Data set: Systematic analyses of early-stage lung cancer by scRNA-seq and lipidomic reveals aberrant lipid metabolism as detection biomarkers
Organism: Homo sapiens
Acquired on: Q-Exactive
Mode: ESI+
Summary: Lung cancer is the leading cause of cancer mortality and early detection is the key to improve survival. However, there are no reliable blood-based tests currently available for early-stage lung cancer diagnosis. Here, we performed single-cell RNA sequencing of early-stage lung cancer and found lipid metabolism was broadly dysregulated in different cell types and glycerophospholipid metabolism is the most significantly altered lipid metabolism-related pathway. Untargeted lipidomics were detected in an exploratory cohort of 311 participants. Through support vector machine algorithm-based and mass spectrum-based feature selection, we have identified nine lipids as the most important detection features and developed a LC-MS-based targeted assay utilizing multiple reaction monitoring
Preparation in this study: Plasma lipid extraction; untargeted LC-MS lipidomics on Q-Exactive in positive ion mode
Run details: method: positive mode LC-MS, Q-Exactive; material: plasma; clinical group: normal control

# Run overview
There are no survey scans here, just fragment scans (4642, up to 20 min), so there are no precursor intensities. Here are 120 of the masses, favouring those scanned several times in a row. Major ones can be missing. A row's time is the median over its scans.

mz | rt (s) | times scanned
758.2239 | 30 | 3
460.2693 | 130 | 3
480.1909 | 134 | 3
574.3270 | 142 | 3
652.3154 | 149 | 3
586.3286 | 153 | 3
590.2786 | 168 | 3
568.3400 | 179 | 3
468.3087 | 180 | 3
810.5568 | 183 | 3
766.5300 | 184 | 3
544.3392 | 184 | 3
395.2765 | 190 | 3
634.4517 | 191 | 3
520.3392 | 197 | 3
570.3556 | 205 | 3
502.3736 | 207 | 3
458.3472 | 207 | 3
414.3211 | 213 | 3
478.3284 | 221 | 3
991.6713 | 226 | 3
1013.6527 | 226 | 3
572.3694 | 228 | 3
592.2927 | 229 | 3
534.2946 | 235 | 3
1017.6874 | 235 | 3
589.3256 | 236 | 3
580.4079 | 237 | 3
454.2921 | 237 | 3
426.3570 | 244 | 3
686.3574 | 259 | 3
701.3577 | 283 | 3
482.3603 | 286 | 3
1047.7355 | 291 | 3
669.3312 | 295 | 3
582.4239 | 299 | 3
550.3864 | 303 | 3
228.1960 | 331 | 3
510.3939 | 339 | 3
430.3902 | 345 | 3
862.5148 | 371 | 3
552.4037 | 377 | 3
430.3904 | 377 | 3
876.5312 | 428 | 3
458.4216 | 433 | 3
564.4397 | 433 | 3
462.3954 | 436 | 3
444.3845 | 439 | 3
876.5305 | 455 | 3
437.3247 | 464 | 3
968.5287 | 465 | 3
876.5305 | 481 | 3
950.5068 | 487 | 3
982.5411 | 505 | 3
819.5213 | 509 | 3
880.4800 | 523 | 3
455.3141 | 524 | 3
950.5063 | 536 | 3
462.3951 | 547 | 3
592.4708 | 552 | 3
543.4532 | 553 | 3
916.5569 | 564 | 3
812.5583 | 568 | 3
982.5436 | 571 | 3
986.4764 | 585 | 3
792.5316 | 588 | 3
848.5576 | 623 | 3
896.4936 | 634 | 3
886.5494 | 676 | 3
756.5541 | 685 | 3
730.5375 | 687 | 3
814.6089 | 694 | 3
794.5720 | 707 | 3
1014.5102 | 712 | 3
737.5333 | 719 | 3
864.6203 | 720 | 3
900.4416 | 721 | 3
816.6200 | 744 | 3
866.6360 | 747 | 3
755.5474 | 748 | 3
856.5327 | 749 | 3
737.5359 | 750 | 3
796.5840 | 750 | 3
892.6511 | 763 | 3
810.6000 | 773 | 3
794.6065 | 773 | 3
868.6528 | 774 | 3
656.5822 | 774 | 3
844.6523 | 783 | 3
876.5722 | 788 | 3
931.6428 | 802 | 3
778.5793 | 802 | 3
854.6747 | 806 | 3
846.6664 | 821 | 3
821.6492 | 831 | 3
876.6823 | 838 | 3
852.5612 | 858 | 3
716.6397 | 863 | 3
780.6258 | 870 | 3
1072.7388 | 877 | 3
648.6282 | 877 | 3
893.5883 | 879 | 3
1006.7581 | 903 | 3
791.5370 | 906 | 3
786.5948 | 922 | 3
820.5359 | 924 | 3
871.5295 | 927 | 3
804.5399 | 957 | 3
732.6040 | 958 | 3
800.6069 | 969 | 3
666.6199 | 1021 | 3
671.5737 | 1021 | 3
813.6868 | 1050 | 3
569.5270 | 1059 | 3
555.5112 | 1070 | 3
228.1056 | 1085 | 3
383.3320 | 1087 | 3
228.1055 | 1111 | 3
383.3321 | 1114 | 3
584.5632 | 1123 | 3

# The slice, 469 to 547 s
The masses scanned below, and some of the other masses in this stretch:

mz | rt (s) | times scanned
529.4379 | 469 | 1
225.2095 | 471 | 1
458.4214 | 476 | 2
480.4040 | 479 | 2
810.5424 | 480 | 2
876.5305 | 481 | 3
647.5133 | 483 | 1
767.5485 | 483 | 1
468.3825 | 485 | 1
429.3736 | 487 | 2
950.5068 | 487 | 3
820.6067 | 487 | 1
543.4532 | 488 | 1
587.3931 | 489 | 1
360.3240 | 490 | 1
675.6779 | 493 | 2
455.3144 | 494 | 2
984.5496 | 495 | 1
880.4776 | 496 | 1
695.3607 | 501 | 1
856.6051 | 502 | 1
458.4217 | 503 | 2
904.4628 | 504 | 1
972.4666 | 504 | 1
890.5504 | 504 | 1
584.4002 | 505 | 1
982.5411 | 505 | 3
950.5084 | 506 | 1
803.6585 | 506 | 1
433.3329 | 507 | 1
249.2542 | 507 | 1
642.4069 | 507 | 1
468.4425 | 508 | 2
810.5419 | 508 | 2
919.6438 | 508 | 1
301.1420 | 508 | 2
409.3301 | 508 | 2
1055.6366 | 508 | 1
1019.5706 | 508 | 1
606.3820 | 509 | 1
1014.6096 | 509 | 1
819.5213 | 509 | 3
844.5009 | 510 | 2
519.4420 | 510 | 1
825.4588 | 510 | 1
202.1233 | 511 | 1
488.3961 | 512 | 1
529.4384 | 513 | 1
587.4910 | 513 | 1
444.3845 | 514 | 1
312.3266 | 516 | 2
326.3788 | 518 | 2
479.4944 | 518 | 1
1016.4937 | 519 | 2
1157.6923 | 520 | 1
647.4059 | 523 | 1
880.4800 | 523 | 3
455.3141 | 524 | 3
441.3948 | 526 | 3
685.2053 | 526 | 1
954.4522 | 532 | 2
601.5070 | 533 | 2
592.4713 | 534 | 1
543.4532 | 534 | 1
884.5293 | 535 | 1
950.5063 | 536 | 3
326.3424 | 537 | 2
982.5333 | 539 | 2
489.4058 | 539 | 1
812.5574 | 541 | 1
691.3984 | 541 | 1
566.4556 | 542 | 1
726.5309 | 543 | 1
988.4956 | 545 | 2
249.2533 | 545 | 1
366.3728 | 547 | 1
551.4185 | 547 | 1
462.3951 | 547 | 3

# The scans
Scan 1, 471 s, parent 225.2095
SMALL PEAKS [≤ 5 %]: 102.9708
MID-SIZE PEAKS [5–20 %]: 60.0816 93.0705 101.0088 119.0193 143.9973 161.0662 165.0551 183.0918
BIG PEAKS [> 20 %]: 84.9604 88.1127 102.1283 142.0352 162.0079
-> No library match. Formula: undetermined. Small ions: 102.1283 C6H16N+, 88.1127 C5H14N+, 60.0816 C3H10N+.

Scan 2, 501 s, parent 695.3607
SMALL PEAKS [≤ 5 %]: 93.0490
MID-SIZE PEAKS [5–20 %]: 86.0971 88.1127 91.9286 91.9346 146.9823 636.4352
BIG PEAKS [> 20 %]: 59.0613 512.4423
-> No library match. Formula: undetermined. Small ions: 88.1127 C5H14N+, 86.0971 C5H12N+, 59.0613 C2H7N2+. Possible markers: 86.0971 (leucine or isoleucine immonium).

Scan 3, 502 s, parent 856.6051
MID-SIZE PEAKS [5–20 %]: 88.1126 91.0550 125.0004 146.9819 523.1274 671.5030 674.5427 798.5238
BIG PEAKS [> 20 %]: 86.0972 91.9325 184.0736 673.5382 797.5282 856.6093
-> Tentative composition C45H88NNaO10P+. Class: Glycerophospholipids. Another ion of the same compound would help confirm this.

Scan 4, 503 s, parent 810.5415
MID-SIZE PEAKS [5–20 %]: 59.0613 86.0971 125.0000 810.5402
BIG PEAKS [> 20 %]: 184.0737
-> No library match. Formula: undetermined. Small ions: 86.0971 C5H12N+, 59.0613 C2H7N2+.

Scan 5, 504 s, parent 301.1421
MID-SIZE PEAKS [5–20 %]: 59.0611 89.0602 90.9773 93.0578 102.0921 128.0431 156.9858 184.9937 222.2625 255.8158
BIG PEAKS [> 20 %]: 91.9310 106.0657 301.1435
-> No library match. Formula: undetermined. Small ions: 106.0657 C7H8N+, 89.0602 C4H9O2+, 59.0611 C2H7N2+. Possible markers: 89.0602 (polyethylene glycol unit).

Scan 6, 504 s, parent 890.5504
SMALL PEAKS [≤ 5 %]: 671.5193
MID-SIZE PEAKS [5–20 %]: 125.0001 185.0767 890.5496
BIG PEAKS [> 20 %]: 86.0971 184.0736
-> Tentative composition C47H82NNaO11P+. Another ion of the same compound would help confirm this.

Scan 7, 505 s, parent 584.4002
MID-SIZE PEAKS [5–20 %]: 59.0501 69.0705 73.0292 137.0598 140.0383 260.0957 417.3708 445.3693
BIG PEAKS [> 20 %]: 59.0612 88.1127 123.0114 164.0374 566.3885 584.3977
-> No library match. Candidate ion formulas, none certain: C34H55N3O3P+ 0.13. Small ions: 88.1127 C5H14N+, 73.0292 C3H5O2+, 69.0705 C5H9+, 59.0612 C2H7N2+, 59.0501 C3H7O+.

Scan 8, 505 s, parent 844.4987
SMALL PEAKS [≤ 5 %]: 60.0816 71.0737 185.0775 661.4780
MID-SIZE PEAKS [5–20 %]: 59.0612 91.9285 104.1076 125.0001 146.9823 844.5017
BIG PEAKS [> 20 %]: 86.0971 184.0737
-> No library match. Formula: undetermined. Small ions: 104.1076 C5H14NO+, 86.0971 C5H12N+, 59.0612 C2H7N2+.

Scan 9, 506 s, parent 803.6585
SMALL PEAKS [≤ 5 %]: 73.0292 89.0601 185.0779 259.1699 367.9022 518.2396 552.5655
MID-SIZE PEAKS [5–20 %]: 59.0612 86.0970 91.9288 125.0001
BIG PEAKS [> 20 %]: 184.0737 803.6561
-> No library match. Formula: undetermined. Small ions: 86.0970 C5H12N+, 59.0612 C2H7N2+.

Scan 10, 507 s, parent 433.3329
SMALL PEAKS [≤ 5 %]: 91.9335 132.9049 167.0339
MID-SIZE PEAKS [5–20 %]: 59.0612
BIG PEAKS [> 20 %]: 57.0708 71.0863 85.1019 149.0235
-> Fragment formulas: 149.0235 C8H5O3+, 85.1019 C6H13+, 71.0863 C5H11+, 57.0708 C4H9+. C27H45O4+; most likely C27H44O4 as [M+H]+. No structure assigned. Class: Benzene and substituted derivatives.
Possible structures for C27H44O4 [M+H]+ (probability): 0.14 CC(C)CCCCCCCOC(=O)c1ccccc1C(=O)OCCCCCCC(C)C; 0.09 2-O-decyl 1-O-nonyl benzene-1,2-dicarboxylate, CCCCCCCCCCOC(=O)c1ccccc1C(=O)OCCCCCCCCC; 0.77 not listed

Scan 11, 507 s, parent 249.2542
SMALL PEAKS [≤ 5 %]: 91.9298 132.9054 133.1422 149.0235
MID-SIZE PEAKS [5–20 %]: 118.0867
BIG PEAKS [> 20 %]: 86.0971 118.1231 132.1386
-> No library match. Formula: undetermined. Small ions: 132.1386 C7H18NO+, 118.1231 C6H16NO+.

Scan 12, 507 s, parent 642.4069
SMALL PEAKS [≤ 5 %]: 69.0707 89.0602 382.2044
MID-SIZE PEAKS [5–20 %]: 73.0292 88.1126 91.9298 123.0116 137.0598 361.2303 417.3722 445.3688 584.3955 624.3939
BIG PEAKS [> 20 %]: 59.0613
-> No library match. Candidate ion formulas, none certain: C43H52N3O2+ 0.10. Small ions: 88.1126 C5H14N+, 73.0292 C3H5O2+, 59.0613 C2H7N2+.

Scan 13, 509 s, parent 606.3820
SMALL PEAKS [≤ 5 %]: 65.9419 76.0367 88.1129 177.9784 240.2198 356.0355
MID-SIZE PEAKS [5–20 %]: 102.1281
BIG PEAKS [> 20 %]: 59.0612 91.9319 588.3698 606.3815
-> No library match. Formula: undetermined. Small ions: 102.1281 C6H16N+, 88.1129 C5H14N+, 59.0612 C2H7N2+.

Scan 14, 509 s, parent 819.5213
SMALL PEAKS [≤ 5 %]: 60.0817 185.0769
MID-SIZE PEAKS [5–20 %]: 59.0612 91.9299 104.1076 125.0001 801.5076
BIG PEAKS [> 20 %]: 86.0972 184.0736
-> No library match. Formula: undetermined. Small ions: 104.1076 C5H14NO+, 86.0972 C5H12N+, 59.0612 C2H7N2+.

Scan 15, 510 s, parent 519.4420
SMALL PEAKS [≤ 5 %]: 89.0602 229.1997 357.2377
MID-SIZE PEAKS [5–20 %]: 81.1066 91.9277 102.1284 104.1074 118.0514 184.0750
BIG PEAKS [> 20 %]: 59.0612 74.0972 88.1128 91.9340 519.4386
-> The ion is C31H60NaO4+. Another ion of the same compound would help confirm this. Much of the strong signal is not assigned to this ion.

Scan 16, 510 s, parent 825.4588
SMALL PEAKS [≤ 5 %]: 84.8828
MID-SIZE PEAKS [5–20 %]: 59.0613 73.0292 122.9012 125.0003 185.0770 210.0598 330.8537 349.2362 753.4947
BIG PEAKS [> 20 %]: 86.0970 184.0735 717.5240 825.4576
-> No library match. Formula: undetermined. Small ions: 86.0970 C5H12N+, 73.0292 C3H5O2+, 59.0613 C2H7N2+.

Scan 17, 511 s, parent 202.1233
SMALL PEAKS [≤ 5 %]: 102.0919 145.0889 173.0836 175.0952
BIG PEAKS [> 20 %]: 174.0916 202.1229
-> [M+H]+ of C13H15NO; best candidate, uncertain: 6-ethoxy-2,4-dimethylquinoline, CCOc1ccc2nc(C)cc(C)c2c1.
Possible structures for C13H15NO [M+H]+ (probability): 0.66 6-ethoxy-2,4-dimethylquinoline, CCOc1ccc2nc(C)cc(C)c2c1; 0.34 not listed

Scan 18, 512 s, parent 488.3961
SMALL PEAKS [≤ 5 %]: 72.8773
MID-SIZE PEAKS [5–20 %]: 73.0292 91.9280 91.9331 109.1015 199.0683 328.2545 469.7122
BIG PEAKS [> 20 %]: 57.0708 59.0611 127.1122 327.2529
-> Fragment formulas: 327.2529 C19H35O4+, 127.1122 C8H15O+, 109.1015 C8H13+, 73.0292 C3H5O2+, 57.0708 C4H9+. Tentative composition C27H54NO6+.

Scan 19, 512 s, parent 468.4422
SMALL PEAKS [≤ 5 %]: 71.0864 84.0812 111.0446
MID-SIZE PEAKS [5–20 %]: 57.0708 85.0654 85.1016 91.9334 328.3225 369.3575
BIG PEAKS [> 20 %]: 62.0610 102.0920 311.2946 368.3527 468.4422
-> Assigned product ions: 368.3527 C23H46NO2+, 311.2946 C20H39O2+. Tentatively CCCCCCCCCCCCCCCCCC(=O)OCCN1C(C)(C)CC(O)CC1(C)C or a related isomer (C29H57NO3, [M+H]+). Class: Fatty Acyls.

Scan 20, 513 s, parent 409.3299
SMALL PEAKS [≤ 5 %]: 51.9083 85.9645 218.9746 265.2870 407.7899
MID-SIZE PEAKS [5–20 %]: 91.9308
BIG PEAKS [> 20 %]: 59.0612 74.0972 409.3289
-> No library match. Formula: undetermined. Small ions: 74.0972 C4H12N+, 59.0612 C2H7N2+.

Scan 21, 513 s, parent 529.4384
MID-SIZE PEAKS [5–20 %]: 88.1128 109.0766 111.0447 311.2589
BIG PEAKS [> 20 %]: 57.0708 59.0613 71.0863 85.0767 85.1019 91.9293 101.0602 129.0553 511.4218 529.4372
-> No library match. Formula: undetermined. Small ions: 85.1019 C6H13+, 85.0767 C4H9N2+, 71.0863 C5H11+, 59.0613 C2H7N2+, 57.0708 C4H9+.

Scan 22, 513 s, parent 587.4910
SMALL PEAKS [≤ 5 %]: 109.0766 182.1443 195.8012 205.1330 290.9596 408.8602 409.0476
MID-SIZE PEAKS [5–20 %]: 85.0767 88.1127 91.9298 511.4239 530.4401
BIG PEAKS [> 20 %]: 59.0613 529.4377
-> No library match. Formula: undetermined. Small ions: 88.1127 C5H14N+, 85.0767 C4H9N2+, 59.0613 C2H7N2+.

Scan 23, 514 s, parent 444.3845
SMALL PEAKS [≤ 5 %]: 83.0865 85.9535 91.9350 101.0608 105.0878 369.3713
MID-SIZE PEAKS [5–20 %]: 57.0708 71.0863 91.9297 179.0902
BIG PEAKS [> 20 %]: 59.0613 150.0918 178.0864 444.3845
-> Tentative composition C29H50NO2+. Another ion of the same compound would help confirm this.

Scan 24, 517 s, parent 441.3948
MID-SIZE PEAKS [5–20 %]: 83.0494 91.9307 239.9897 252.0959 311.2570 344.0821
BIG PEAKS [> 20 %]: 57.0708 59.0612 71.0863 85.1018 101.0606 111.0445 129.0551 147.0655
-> Peaks explained: 147.0655 C6H11O4+, 129.0551 C6H9O3+, 111.0445 C6H7O2+, 85.1018 C6H13+, 71.0863 C5H11+, 57.0708 C4H9+. C27H53O4+; most likely C27H52O4 as [M+H]+. No structure assigned.
Possible structures for C27H52O4 [M+H]+ (probability): 0.14 CCCCCCCCCCCCCOC(=O)CCCCC(=O)OCCCCCCCC (in silico); 0.86 not listed

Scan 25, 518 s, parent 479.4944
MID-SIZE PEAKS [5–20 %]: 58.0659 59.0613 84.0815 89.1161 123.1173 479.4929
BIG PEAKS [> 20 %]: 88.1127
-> Assigned product ions: 123.1173 C9H15+, 88.1127 C5H14N+, 84.0815 C5H10N+, 59.0613 C2H7N2+, 58.0659 C3H8N+. Tentative composition C31H63N2O+.

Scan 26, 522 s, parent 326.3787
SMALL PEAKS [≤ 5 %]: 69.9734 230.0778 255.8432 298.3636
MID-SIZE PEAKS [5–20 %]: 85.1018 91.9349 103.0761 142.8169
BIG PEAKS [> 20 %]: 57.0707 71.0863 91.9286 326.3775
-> Assigned product ions: 85.1018 C6H13+, 71.0863 C5H11+, 57.0707 C4H9+. Tentative composition C22H48N+.

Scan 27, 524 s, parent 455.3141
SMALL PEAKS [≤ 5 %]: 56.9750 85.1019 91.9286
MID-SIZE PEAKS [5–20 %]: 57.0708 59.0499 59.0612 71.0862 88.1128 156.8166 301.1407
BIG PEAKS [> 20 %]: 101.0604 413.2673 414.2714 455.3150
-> Peaks explained: 413.2673 C24H38NaO4+, 301.1407 C16H22NaO4+, 101.0604 C5H9O2+, 71.0862 C5H11+, 59.0499 C3H7O+, 57.0708 C4H9+. Tentative composition C27H44NaO4+.
Possible structures for C27H44O4 [M+Na]+ (probability): 0.29 1-O-hexadecyl 2-O-propan-2-yl benzene-1,2-dicarboxylate, CCCCCCCCCCCCCCCCOC(=O)c1ccccc1C(=O)OC(C)C; 0.71 not listed

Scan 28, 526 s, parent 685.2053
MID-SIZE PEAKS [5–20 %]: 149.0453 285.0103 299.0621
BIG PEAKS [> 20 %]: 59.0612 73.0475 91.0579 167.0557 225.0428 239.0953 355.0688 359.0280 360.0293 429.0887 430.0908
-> Likely siloxane background ion.

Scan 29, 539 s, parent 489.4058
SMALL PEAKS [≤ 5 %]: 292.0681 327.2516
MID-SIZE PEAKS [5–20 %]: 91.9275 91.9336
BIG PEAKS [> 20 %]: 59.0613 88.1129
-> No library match. Candidate ion formulas, none certain: C30H53N2O3+ 0.41. Small ions: 88.1129 C5H14N+, 59.0613 C2H7N2+.

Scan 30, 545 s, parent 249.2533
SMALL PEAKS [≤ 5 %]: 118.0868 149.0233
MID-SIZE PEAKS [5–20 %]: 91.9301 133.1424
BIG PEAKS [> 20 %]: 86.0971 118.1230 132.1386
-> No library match. Formula: undetermined. Small ions: 132.1386 C7H18NO+, 118.1230 C6H16NO+.

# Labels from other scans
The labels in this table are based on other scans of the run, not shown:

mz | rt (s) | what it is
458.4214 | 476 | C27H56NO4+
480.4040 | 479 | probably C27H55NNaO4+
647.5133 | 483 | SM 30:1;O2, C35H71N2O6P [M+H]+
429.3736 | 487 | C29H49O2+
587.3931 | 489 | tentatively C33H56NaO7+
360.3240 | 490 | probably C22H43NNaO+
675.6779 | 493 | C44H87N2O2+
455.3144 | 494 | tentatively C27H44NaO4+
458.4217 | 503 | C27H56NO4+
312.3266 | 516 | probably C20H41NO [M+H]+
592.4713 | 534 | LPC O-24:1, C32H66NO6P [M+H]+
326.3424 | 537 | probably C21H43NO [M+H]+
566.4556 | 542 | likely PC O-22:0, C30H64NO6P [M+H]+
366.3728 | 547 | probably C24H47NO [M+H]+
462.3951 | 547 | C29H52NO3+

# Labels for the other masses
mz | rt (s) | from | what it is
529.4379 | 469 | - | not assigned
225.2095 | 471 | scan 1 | not assigned
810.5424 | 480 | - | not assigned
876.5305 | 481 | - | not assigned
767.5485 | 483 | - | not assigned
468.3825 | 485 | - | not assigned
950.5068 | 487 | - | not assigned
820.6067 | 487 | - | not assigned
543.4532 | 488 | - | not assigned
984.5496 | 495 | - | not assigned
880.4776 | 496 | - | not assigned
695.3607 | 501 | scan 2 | not assigned
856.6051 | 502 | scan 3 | tentatively C45H88NNaO10P+
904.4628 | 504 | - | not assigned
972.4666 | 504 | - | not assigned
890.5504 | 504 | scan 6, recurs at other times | tentatively C47H82NNaO11P+ (perhaps background, or a peak's tail)
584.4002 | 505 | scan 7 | not assigned
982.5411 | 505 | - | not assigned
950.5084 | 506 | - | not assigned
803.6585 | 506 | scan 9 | not assigned
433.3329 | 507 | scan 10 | probably C27H44O4 [M+H]+
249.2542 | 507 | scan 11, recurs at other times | not assigned (perhaps background, or a peak's tail)
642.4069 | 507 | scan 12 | not assigned
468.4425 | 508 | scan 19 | tentatively CCCCCCCCCCCCCCCCCC(=O)OCCN1C(C)(C)CC(O)CC1(C)C or an isomer, C29H57NO3 [M+H]+, usually a lab contaminant
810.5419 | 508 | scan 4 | not assigned
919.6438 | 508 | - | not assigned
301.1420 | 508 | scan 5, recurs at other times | not assigned (perhaps background, or a peak's tail)
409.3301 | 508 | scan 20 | not assigned
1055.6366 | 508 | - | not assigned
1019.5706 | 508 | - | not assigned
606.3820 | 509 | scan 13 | not assigned
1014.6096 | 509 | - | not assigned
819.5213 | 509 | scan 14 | not assigned
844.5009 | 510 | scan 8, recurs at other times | not assigned (perhaps background, or a peak's tail)
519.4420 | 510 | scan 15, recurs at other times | probably C31H60NaO4+ (the spectrum may be mixed) (perhaps background, or a peak's tail)
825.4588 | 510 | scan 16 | not assigned
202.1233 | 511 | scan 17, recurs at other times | tentatively 6-ethoxy-2,4-dimethylquinoline, C13H15NO [M+H]+ (perhaps background, or a peak's tail)
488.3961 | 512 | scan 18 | tentatively C27H54NO6+
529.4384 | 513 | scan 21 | not assigned
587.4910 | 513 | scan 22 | not assigned
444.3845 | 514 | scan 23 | tentatively C29H50NO2+
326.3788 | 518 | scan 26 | tentatively C22H48N+
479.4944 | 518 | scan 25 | tentatively C31H63N2O+
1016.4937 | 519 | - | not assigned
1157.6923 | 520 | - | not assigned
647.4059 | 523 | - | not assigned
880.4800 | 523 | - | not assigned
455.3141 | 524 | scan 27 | tentatively C27H44NaO4+
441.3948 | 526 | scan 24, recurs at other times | probably C27H52O4 [M+H]+ (perhaps background, or a peak's tail)
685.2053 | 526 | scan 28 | probably a siloxane background ion
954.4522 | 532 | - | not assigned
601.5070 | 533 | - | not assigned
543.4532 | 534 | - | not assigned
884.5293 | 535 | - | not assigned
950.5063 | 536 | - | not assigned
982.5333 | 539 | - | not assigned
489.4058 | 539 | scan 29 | not assigned
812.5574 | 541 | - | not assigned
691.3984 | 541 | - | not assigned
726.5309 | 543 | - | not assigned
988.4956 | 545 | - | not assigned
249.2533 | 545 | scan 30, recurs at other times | not assigned (perhaps background, or a peak's tail)
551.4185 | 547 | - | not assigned